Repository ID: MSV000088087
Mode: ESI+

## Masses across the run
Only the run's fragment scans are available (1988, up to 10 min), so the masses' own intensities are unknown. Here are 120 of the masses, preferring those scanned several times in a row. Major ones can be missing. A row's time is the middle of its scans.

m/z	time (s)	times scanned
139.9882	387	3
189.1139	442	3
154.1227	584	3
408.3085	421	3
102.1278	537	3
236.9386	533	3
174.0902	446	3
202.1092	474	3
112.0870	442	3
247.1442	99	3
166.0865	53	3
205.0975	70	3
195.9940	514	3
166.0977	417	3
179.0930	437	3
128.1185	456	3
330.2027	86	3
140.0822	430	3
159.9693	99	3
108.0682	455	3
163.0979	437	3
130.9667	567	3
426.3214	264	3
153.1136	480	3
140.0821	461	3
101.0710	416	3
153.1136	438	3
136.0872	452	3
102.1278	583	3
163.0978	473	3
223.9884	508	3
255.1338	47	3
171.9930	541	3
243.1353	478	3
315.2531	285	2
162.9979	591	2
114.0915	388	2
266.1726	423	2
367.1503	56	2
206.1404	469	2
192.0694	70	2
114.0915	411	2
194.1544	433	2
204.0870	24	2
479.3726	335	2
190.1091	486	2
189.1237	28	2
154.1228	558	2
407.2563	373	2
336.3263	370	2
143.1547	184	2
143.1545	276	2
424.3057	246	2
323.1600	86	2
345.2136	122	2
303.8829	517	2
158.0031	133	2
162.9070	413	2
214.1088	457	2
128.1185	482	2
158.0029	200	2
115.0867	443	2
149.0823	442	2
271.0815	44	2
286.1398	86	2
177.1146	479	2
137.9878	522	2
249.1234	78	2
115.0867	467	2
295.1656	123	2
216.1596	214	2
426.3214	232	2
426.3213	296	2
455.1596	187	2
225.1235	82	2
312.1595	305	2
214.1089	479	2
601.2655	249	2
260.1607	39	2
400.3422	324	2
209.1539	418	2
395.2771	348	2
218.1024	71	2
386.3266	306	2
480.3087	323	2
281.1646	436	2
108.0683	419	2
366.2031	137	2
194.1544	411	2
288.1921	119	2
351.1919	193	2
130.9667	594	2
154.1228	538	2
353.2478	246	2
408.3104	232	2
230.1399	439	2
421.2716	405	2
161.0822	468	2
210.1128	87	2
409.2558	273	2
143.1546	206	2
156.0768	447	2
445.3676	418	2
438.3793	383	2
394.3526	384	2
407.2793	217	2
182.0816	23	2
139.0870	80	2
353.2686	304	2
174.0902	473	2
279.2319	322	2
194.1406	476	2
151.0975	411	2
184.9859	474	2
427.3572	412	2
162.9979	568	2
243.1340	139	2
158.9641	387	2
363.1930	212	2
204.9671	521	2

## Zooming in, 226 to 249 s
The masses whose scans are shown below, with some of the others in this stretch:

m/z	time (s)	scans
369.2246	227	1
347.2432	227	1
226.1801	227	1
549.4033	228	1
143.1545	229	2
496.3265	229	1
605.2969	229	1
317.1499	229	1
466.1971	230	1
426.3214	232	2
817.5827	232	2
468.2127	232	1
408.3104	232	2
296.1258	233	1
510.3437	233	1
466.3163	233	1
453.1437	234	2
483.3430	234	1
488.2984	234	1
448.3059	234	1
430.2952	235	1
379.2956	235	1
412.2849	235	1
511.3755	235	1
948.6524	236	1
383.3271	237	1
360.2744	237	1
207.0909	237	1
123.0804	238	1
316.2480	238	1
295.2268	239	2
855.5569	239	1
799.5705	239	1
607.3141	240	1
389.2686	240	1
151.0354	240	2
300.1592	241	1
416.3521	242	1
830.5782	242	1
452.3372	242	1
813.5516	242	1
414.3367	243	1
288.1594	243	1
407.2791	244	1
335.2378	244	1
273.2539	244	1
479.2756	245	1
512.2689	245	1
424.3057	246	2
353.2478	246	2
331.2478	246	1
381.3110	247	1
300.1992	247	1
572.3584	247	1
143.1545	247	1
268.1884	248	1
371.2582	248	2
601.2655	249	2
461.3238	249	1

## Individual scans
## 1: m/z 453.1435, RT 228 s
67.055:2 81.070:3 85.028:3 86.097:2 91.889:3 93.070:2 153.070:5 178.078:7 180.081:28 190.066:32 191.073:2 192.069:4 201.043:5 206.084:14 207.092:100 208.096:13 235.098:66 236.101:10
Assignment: Ion formula C22H22ClN6O3+; adduct and structure open. (p = 0.93).
Fragment ions:
- 235.098 = C14H11N4+
- 207.092 = C14H11N2+
- 206.084 = C14H10N2+•
- 201.043 = C8H10ClN2O2+
- 190.066 = C14H8N+
- 180.081 = C13H10N+
- 153.070 = C12H9+

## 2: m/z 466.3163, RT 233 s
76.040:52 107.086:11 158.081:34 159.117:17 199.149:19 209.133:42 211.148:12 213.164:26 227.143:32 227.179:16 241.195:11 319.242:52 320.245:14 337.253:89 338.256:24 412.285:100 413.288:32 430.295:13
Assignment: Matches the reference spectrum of glycocholic acid. Formula C26H43NO6, ion [M+H]+, structure CC(CCC(O)=NCC(=O)O)C1CCC2C3C(O)CC4CC(O)CCC4(C)C3CC(O)C12C. Stereochemistry is not determined. Belongs to Lipids and lipid-like molecules > Steroids and steroid derivatives.
Fragment ions:
- 430.295 = C26H40NO4+
- 412.285 = C26H38NO3+
- 337.253 = C24H33O+
- 319.242 = C24H31+
- 241.195 = C18H25+
- 227.179 = C17H23+
- 227.143 = C16H19O+
- 213.164 = C16H21+
- 211.148 = C16H19+
- 209.133 = C16H17+
- 199.149 = C15H19+
- 159.117 = C12H15+
- 158.081 = C7H12NO3+
- 107.086 = C8H11+
- 76.040 = C2H6NO2+

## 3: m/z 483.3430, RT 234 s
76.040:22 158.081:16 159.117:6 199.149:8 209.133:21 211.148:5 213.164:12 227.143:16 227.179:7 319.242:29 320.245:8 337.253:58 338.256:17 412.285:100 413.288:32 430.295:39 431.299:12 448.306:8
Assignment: Comes out with scan 2, and the two masses fit one molecule, C26H43NO6, as [M+H]+ there and [M+NH4]+ here. Putatively glycocholic acid (C26H43NO6, [M+NH4]+): CC(CCC(O)=NCC(=O)O)C1CCC2C3C(O)CC4CC(O)CCC4(C)C3CC(O)C12C Isomers are not excluded.
Fragment ions:
- 430.295 = C26H40NO4+
- 412.285 = C26H38NO3+
- 337.253 = C24H33O+
- 319.242 = C24H31+
- 227.179 = C17H23+
- 227.143 = C16H19O+
- 213.164 = C16H21+
- 211.148 = C16H19+
- 209.133 = C16H17+
- 199.149 = C15H19+
- 159.117 = C12H15+
- 158.081 = C7H12NO3+
- 76.040 = C2H6NO2+

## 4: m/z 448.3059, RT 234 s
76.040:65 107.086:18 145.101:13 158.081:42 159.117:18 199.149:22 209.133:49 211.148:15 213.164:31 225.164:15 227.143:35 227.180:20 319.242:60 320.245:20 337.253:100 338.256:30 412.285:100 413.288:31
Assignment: Appears at about the same time as scan 2, and the two masses fit one molecule, C26H43NO6, as [M+H]+ there and [M+H-H2O]+ here. That would make the ion C26H42NO5+.
Fragment ions:
- 412.285 = C26H38NO3+
- 337.253 = C24H33O+
- 319.242 = C24H31+
- 227.180 = C17H23+
- 227.143 = C16H19O+
- 225.164 = C17H21+
- 213.164 = C16H21+
- 211.148 = C16H19+
- 209.133 = C16H17+
- 199.149 = C15H19+
- 159.117 = C12H15+
- 158.081 = C7H12NO3+
- 145.101 = C11H13+
- 107.086 = C8H11+
- 76.040 = C2H6NO2+

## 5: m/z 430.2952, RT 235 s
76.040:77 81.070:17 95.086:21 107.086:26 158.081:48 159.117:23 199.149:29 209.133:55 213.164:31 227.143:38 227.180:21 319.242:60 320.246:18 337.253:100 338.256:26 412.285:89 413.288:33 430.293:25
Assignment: Appears at about the same time as scan 2, and the two masses fit one molecule, C26H43NO6, as [M+H]+ there and [M+H-2H2O]+ here. So this ion is probably C26H40NO4+.
Fragment ions:
- 430.293 = precursor
- 412.285 = C26H38NO3+
- 337.253 = C24H33O+
- 319.242 = C24H31+
- 227.180 = C17H23+
- 227.143 = C16H19O+
- 213.164 = C16H21+
- 209.133 = C16H17+
- 199.149 = C15H19+
- 159.117 = C12H15+
- 158.081 = C7H12NO3+
- 107.086 = C8H11+
- 95.086 = C7H11+
- 81.070 = C6H9+
- 76.040 = C2H6NO2+

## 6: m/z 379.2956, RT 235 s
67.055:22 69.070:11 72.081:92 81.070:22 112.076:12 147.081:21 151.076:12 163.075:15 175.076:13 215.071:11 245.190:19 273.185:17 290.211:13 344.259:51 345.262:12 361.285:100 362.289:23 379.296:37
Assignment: Ion C22H39N2O3+, likely [M+H]+ of C22H38N2O3; structure open. (p = 0.88).
Fragment ions:
- 379.296 = precursor
- 361.285 = C22H37N2O2+
- 344.259 = C22H34NO2+
- 290.211 = C18H28NO2+
- 245.190 = C17H25O+
- 175.076 = C11H11O2+
- 163.075 = C10H11O2+
- 151.076 = C9H11O2+
- 147.081 = C10H11O+
- 112.076 = C6H10NO+
- 81.070 = C6H9+
- 72.081 = C4H10N+
- 69.070 = C5H9+
- 67.055 = C5H7+

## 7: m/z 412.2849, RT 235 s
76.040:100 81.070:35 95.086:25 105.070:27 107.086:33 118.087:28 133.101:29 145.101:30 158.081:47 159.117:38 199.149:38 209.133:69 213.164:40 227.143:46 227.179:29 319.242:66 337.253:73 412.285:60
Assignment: Ion formula C26H38NO3+; adduct and structure open. (p = 0.99). Class: Steroids and steroid derivatives.
Fragment ions:
- 412.285 = precursor
- 337.253 = C24H33O+
- 319.242 = C24H31+
- 227.179 = C17H23+
- 227.143 = C16H19O+
- 213.164 = C16H21+
- 209.133 = C16H17+
- 199.149 = C15H19+
- 159.117 = C12H15+
- 158.081 = C7H12NO3+
- 145.101 = C11H13+
- 133.101 = C10H13+
- 118.087 = C5H12NO2+
- 107.086 = C8H11+
- 105.070 = C8H9+
- 95.086 = C7H11+
- 81.070 = C6H9+
- 76.040 = C2H6NO2+

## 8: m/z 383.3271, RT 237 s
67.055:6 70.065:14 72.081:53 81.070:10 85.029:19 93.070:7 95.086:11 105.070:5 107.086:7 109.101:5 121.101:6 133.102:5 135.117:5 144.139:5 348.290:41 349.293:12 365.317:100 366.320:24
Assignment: Ion C22H43N2O3+, likely [M+H]+ of C22H42N2O3; structure open. (p = 0.95).
Fragment ions:
- 365.317 = C22H41N2O2+
- 348.290 = C22H38NO2+
- 144.139 = C8H18NO+
- 135.117 = C10H15+
- 133.102 = C10H13+
- 121.101 = C9H13+
- 109.101 = C8H13+
- 107.086 = C8H11+
- 105.070 = C8H9+
- 95.086 = C7H11+
- 93.070 = C7H9+
- 85.029 = C4H5O2+
- 81.070 = C6H9+
- 72.081 = C4H10N+
- 70.065 = C4H8N+
- 67.055 = C5H7+

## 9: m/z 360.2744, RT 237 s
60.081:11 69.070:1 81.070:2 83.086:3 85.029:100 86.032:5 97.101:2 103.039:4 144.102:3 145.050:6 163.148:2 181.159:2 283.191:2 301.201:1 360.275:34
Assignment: CAR 12:0;O, C19H37NO5, [M+H]+; acylcarnitine by its class-specific fragments.
Fragment ions:
- 360.275 = precursor
- 145.050 = C6H9O4+
- 85.029 = C4H5O2+
- 60.081 = C3H10N+

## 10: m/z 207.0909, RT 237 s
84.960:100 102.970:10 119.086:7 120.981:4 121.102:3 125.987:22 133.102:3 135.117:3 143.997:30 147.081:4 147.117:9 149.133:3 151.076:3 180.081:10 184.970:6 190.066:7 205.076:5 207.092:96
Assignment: Ion formula probably C14H11N2+. May be an in-source fragment. Some main peaks are unassigned, so the spectrum may be mixed.

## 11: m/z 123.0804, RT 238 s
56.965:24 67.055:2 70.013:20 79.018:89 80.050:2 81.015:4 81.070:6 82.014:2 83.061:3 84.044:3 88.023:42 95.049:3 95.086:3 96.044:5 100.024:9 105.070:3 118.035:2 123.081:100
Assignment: Ion C8H11O+, likely [M+H]+ of C8H10O; structure open.

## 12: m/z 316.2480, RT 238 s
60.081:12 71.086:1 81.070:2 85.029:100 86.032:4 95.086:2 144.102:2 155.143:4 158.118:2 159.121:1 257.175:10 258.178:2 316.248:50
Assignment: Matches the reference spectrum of CAR 10:0: C17H33NO4, ion [M+H]+.
Fragment ions:
- 316.248 = precursor
- 257.175 = C14H25O4+
- 155.143 = C10H19O+
- 144.102 = C7H14NO2+
- 95.086 = C7H11+
- 85.029 = C4H5O2+
- 81.070 = C6H9+
- 71.086 = C5H11+
- 60.081 = C3H10N+

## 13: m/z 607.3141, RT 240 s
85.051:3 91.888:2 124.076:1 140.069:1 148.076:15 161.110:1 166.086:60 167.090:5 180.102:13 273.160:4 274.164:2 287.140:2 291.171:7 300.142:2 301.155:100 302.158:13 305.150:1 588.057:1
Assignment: Ion formula C33H43N4O7+; adduct and structure open. (p = 0.97). Class: Tetrapyrroles and derivatives.
Fragment ions:
- 301.155 = C17H21N2O3+
- 291.171 = C16H23N2O3+
- 180.102 = C10H14NO2+
- 166.086 = C9H12NO2+
- 148.076 = C9H10NO+

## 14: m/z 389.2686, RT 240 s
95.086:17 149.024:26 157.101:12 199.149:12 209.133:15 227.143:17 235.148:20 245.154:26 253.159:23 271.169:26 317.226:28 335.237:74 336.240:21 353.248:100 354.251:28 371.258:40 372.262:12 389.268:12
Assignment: Ion formula C24H37O4+; adduct and structure open. (p = 1.00). Class: Steroids and steroid derivatives.
Fragment ions:
- 389.268 = precursor
- 371.258 = C24H35O3+
- 353.248 = C24H33O2+
- 335.237 = C24H31O+
- 317.226 = C24H29+
- 271.169 = C18H23O2+
- 245.154 = C16H21O2+
- 227.143 = C16H19O+
- 209.133 = C16H17+
- 199.149 = C15H19+
- 157.101 = C12H13+
- 149.024 = C8H5O3+
- 95.086 = C7H11+

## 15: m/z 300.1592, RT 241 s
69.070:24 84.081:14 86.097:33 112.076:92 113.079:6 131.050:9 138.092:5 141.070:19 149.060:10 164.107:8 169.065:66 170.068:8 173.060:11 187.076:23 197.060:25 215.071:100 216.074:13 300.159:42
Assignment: [M+H]+ of C18H21NO3; best candidate, uncertain: O=C(C=CC=CC=Cc1ccc(O)c(O)c1)N1CCCCC1. (p = 0.56).
Fragment ions:
- 300.159 = precursor
- 215.071 = C13H11O3+
- 197.060 = C13H9O2+
- 187.076 = C12H11O2+
- 173.060 = C11H9O2+
- 169.065 = C12H9O+
- 164.107 = C10H14NO+
- 149.060 = C9H9O2+
- 141.070 = C11H9+
- 138.092 = C8H12NO+
- 131.050 = C9H7O+
- 112.076 = C6H10NO+
- 86.097 = C5H12N+
- 84.081 = C5H10N+
- 69.070 = C5H9+
Ranked candidates for C18H21NO3 [M+H]+:
- O=C(C=CC=CC=Cc1ccc(O)c(O)c1)N1CCCCC1: 0.56
- other: 0.44

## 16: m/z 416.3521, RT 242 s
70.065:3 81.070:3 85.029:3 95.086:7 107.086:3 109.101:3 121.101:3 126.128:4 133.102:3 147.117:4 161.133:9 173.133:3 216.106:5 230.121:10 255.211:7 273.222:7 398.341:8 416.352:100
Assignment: [M+H]+ of C27H45NO2; best candidate, uncertain: Tomatidine, CC1CCC2(NC1)OC1CC3C4CCC5CC(O)CCC5(C)C4CCC3(C)C1C2C. (p = 0.65). Class: Steroids and steroid derivatives.
Fragment ions:
- 416.352 = precursor
- 398.341 = C27H44NO+
- 273.222 = C19H29O+
- 255.211 = C19H27+
- 173.133 = C13H17+
- 161.133 = C12H17+
- 147.117 = C11H15+
- 133.102 = C10H13+
- 126.128 = C8H16N+
- 121.101 = C9H13+
- 109.101 = C8H13+
- 107.086 = C8H11+
- 95.086 = C7H11+
- 85.029 = C4H5O2+
- 81.070 = C6H9+
- 70.065 = C4H8N+
Ranked candidates for C27H45NO2 [M+H]+:
- Tomatidine, CC1CCC2(NC1)OC1CC3C4CCC5CC(O)CCC5(C)C4CCC3(C)C1C2C: 0.65
- CC1=C(CCC(C)CN)OC2CC3C4CCC5CC(O)CCC5(C)C4CCC3(C)C12: 0.04
- COC1CCC2C(CCC3C2CCC2(C)C3CC3OC4(CCC(C)CN4)C(C)C32)C1: 0.03
- other: 0.28

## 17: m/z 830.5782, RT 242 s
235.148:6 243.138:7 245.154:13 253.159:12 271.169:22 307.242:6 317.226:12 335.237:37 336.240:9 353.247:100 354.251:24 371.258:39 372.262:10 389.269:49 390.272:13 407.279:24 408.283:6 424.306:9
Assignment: Likely 3-Dehydrocholic acid, CC(CCC(=O)O)C1CCC2C3C(O)CC4CC(=O)CCC4(C)C3CC(O)C12C or a close isomer (C24H38O5, [2M+NH4]+). (p = 0.78). Class: Steroids and steroid derivatives. This ion alone may not settle the call.
Fragment ions:
- 424.306 = C24H42NO5+
- 407.279 = C24H39O5+
- 389.269 = C24H37O4+
- 371.258 = C24H35O3+
- 353.247 = C24H33O2+
- 335.237 = C24H31O+
- 317.226 = C24H29+
- 307.242 = C23H31+
- 271.169 = C18H23O2+
- 253.159 = C18H21O+
- 245.154 = C16H21O2+
- 243.138 = C16H19O2+
- 235.148 = C18H19+

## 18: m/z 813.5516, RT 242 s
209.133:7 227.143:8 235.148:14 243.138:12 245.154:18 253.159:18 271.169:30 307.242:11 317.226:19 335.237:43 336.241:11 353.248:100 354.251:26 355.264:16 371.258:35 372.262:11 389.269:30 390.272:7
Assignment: Comes out with scan 17, and together they fit one molecule, C24H38O5, as [2M+NH4]+ there and [2M+H]+ here. That would make the ion C48H77O10+.
Fragment ions:
- 389.269 = C24H37O4+
- 371.258 = C24H35O3+
- 355.264 = C24H35O2+
- 353.248 = C24H33O2+
- 335.237 = C24H31O+
- 317.226 = C24H29+
- 307.242 = C23H31+
- 271.169 = C18H23O2+
- 253.159 = C18H21O+
- 245.154 = C16H21O2+
- 243.138 = C16H19O2+
- 235.148 = C18H19+
- 227.143 = C16H19O+
- 209.133 = C16H17+

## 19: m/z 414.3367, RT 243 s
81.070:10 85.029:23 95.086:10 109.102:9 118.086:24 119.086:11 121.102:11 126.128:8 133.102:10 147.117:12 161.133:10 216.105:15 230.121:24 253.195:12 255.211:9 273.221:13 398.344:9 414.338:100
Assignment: [M+H]+ of C27H43NO2; best candidate, uncertain: Solasodine, CC1CCC2(NC1)OC1CC3C4CC=C5CC(O)CCC5(C)C4CCC3(C)C1C2C. (p = 0.62). Class: Steroids and steroid derivatives.
Fragment ions:
- 414.338 = precursor
- 273.221 = C19H29O+
- 255.211 = C19H27+
- 253.195 = C19H25+
- 161.133 = C12H17+
- 147.117 = C11H15+
- 133.102 = C10H13+
- 126.128 = C8H16N+
- 121.102 = C9H13+
- 119.086 = C9H11+
- 118.086 = C5H12NO2+
- 109.102 = C8H13+
- 95.086 = C7H11+
- 85.029 = C4H5O2+
- 81.070 = C6H9+
Ranked candidates for C27H43NO2 [M+H]+:
- Solasodine, CC1CCC2(NC1)OC1CC3C4CC=C5CC(O)CCC5(C)C4CCC3(C)C1C2C: 0.62
- CC1CCC2(NC1)OC1CC3C4CCC5CCC=C(O)C5(C)C4CCC3(C)C1C2C: 0.12
- CC1CCC2(NC1)OC1CC3C4CC=C5CC(O)CCC5(C)C4CCC3C1(C)C2C: 0.04
- other: 0.22

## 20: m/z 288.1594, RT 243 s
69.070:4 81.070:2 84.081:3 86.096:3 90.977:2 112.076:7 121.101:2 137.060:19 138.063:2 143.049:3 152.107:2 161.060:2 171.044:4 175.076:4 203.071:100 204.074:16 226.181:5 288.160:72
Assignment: Ion formula C17H22NO3+; adduct and structure open. (p = 1.00). Class: Phenols.
Fragment ions:
- 288.160 = precursor
- 203.071 = C12H11O3+
- 171.044 = C11H7O2+
- 137.060 = C8H9O2+
- 112.076 = C6H10NO+
- 69.070 = C5H9+

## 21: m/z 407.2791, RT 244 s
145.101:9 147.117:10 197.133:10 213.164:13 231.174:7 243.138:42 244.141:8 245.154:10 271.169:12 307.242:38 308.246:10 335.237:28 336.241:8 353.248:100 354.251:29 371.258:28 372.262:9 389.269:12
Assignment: Elutes with scan 17, and the two masses fit one molecule, C24H38O5, as [2M+NH4]+ there and [M+H]+ here. From this scan alone: Level 2: 3-alpha-7-beta-12-keto | C24H38O5 | [M+H]+ | CC(CCC(=O)O)C1CCC2C3C(O)CC4CC(O)CCC4(C)C3CC(=O)C12C Regioisomers cannot be ruled out by MS2.
Fragment ions:
- 389.269 = C24H37O4+
- 371.258 = C24H35O3+
- 353.248 = C24H33O2+
- 335.237 = C24H31O+
- 307.242 = C23H31+
- 245.154 = C16H21O2+
- 231.174 = C16H23O+
- 213.164 = C16H21+
- 197.133 = C15H17+
- 147.117 = C11H15+
- 145.101 = C11H13+

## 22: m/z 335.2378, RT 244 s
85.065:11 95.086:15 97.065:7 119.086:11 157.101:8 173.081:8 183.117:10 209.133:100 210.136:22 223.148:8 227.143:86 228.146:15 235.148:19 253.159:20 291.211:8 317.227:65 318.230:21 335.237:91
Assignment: Ion formula probably C24H31O+. May be an in-source fragment. (p = 0.85).
Fragment ions:
- 335.237 = precursor
- 317.227 = C24H29+
- 291.211 = C22H27+
- 253.159 = C18H21O+
- 235.148 = C18H19+
- 227.143 = C16H19O+
- 223.148 = C17H19+
- 209.133 = C16H17+
- 183.117 = C14H15+
- 157.101 = C12H13+
- 119.086 = C9H11+
- 97.065 = C6H9O+
- 95.086 = C7H11+
- 85.065 = C5H9O+

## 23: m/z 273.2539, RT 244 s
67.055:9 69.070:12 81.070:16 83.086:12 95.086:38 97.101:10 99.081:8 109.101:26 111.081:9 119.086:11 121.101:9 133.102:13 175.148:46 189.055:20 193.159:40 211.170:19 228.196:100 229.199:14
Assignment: Precursor loses C2H7N to 228.196. By mass alone: 109.101 C8H13+, 99.081 C6H11O+, 97.101 C7H13+, 95.086 C7H11+, 83.086 C6H11+, 81.070 C6H9+, 69.070 C5H9+, 67.055 C5H7+. Tentative formulas, best first: C15H33N2O2+ 0.16. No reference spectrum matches.

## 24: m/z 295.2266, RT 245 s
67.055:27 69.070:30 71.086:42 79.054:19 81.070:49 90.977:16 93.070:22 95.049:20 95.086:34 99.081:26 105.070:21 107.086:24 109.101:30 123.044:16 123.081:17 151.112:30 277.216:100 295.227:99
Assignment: Ion formula C18H31O3+; adduct and structure open. (p = 1.00).
Fragment ions:
- 295.227 = precursor
- 277.216 = C18H29O2+
- 151.112 = C10H15O+
- 123.081 = C8H11O+
- 123.044 = C7H7O2+
- 109.101 = C8H13+
- 107.086 = C8H11+
- 105.070 = C8H9+
- 99.081 = C6H11O+
- 95.086 = C7H11+
- 95.049 = C6H7O+
- 93.070 = C7H9+
- 81.070 = C6H9+
- 79.054 = C6H7+
- 71.086 = C5H11+
- 69.070 = C5H9+
- 67.055 = C5H7+

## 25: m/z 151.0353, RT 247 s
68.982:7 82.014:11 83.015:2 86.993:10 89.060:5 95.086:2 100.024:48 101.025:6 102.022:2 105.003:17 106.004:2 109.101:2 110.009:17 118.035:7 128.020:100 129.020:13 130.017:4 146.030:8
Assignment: Reads as magnesium adduct ion (MgC5H7N2O2+). (p = 0.79)

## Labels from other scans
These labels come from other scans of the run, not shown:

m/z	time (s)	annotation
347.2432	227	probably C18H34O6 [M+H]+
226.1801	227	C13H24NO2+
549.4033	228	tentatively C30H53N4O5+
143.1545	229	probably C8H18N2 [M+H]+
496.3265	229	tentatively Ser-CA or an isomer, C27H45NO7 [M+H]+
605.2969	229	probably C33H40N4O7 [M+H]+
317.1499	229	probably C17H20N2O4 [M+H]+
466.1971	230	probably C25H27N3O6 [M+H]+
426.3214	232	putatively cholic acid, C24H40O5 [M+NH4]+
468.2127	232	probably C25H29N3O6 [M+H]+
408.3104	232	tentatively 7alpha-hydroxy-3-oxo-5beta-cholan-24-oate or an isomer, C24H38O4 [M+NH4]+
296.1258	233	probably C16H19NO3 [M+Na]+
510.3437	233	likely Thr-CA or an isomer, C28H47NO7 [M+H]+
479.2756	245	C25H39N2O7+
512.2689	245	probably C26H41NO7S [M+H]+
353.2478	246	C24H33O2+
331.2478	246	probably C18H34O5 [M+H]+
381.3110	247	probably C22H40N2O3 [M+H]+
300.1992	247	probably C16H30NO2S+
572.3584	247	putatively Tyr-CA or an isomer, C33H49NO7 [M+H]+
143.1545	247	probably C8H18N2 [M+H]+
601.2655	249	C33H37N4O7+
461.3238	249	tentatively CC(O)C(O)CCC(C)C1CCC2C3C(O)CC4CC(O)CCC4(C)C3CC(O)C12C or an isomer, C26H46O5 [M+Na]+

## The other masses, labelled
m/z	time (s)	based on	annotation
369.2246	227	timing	probably [M+Na]+ of the molecule that gives 347.2432 (C18H34O6)
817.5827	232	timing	probably [2M+H]+ of the molecule that gives 426.3214 (putatively cholic acid)
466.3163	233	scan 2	putatively glycocholic acid, C26H43NO6 [M+H]+
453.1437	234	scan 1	C22H22ClN6O3+
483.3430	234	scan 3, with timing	probably [M+NH4]+ of the molecule that gives 466.3163 (putatively glycocholic acid)
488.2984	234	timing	probably [M+Na]+ of the molecule that gives 466.3163 (putatively glycocholic acid)
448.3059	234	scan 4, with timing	probably [M+H-H2O]+ of the molecule that gives 466.3163 (putatively glycocholic acid)
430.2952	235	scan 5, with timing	probably [M+H-2H2O]+ of the molecule that gives 466.3163 (putatively glycocholic acid)
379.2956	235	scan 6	probably C22H38N2O3 [M+H]+
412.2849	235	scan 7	C26H38NO3+
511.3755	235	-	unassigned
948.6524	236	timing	probably [2M+NH4]+ of the molecule that gives 466.3163 (putatively glycocholic acid)
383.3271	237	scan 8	probably C22H42N2O3 [M+H]+
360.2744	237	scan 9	CAR 12:0;O, C19H37NO5 [M+H]+
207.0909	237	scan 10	tentatively C14H11N2+ (the spectrum may be mixed)
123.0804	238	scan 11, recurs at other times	probably C8H10O [M+H]+ (perhaps background, or a peak's tail)
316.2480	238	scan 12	putatively CAR 10:0, C17H33NO4 [M+H]+
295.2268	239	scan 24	C18H31O3+
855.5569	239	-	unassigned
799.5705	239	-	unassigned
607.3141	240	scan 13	C33H43N4O7+
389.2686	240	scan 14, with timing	probably [M+H-H2O]+ of the molecule that gives 407.2791 (putatively 3-alpha-7-beta-12-keto)
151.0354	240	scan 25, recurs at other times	probably a magnesium adduct ion (perhaps background, or a peak's tail)
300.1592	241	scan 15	tentatively O=C(C=CC=CC=Cc1ccc(O)c(O)c1)N1CCCCC1, C18H21NO3 [M+H]+
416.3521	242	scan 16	tentatively Tomatidine, C27H45NO2 [M+H]+
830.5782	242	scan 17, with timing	likely 3-Dehydrocholic acid or an isomer, C24H38O5 [2M+NH4]+, though it may just be [2M+NH4]+ of the molecule that gives 407.2791 (putatively 3-alpha-7-beta-12-keto)
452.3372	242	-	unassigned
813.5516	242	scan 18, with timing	probably [2M+H]+ of the molecule that gives 407.2791 (putatively 3-alpha-7-beta-12-keto)
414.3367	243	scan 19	tentatively Solasodine, C27H43NO2 [M+H]+
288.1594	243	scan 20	C17H22NO3+
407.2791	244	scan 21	putatively 3-alpha-7-beta-12-keto, C24H38O5 [M+H]+
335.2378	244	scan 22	tentatively C24H31O+
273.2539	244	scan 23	unassigned
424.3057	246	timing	probably [M+NH4]+ of the molecule that gives 407.2791 (putatively 3-alpha-7-beta-12-keto)
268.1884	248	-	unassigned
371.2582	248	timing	probably [M+H-2H2O]+ of the molecule that gives 407.2791 (putatively 3-alpha-7-beta-12-keto)

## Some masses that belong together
- At 227 s, 2 masses probably come from one molecule, C18H34O6: 347.2432 [M+H]+ and 369.2246 [M+Na]+.
- At 232 s, 2 masses probably come from one molecule, putatively cholic acid (C24H40O5): 426.3214 [M+NH4]+ and 817.5827 [2M+H]+.
- At 233 s, 6 masses probably come from one molecule, putatively glycocholic acid (C26H43NO6): 466.3163 [M+H]+, 488.2984 [M+Na]+, 483.3430 [M+NH4]+, 448.3059 [M+H-H2O]+, 430.2952 [M+H-2H2O]+ and 948.6524 [2M+NH4]+.
- At 244 s, 5 masses probably come from one molecule, putatively 3-alpha-7-beta-12-keto (C24H38O5): 407.2791 [M+H]+, 424.3057 [M+NH4]+, 389.2686 [M+H-H2O]+, 371.2582 [M+H-2H2O]+ and 813.5516 [2M+H]+.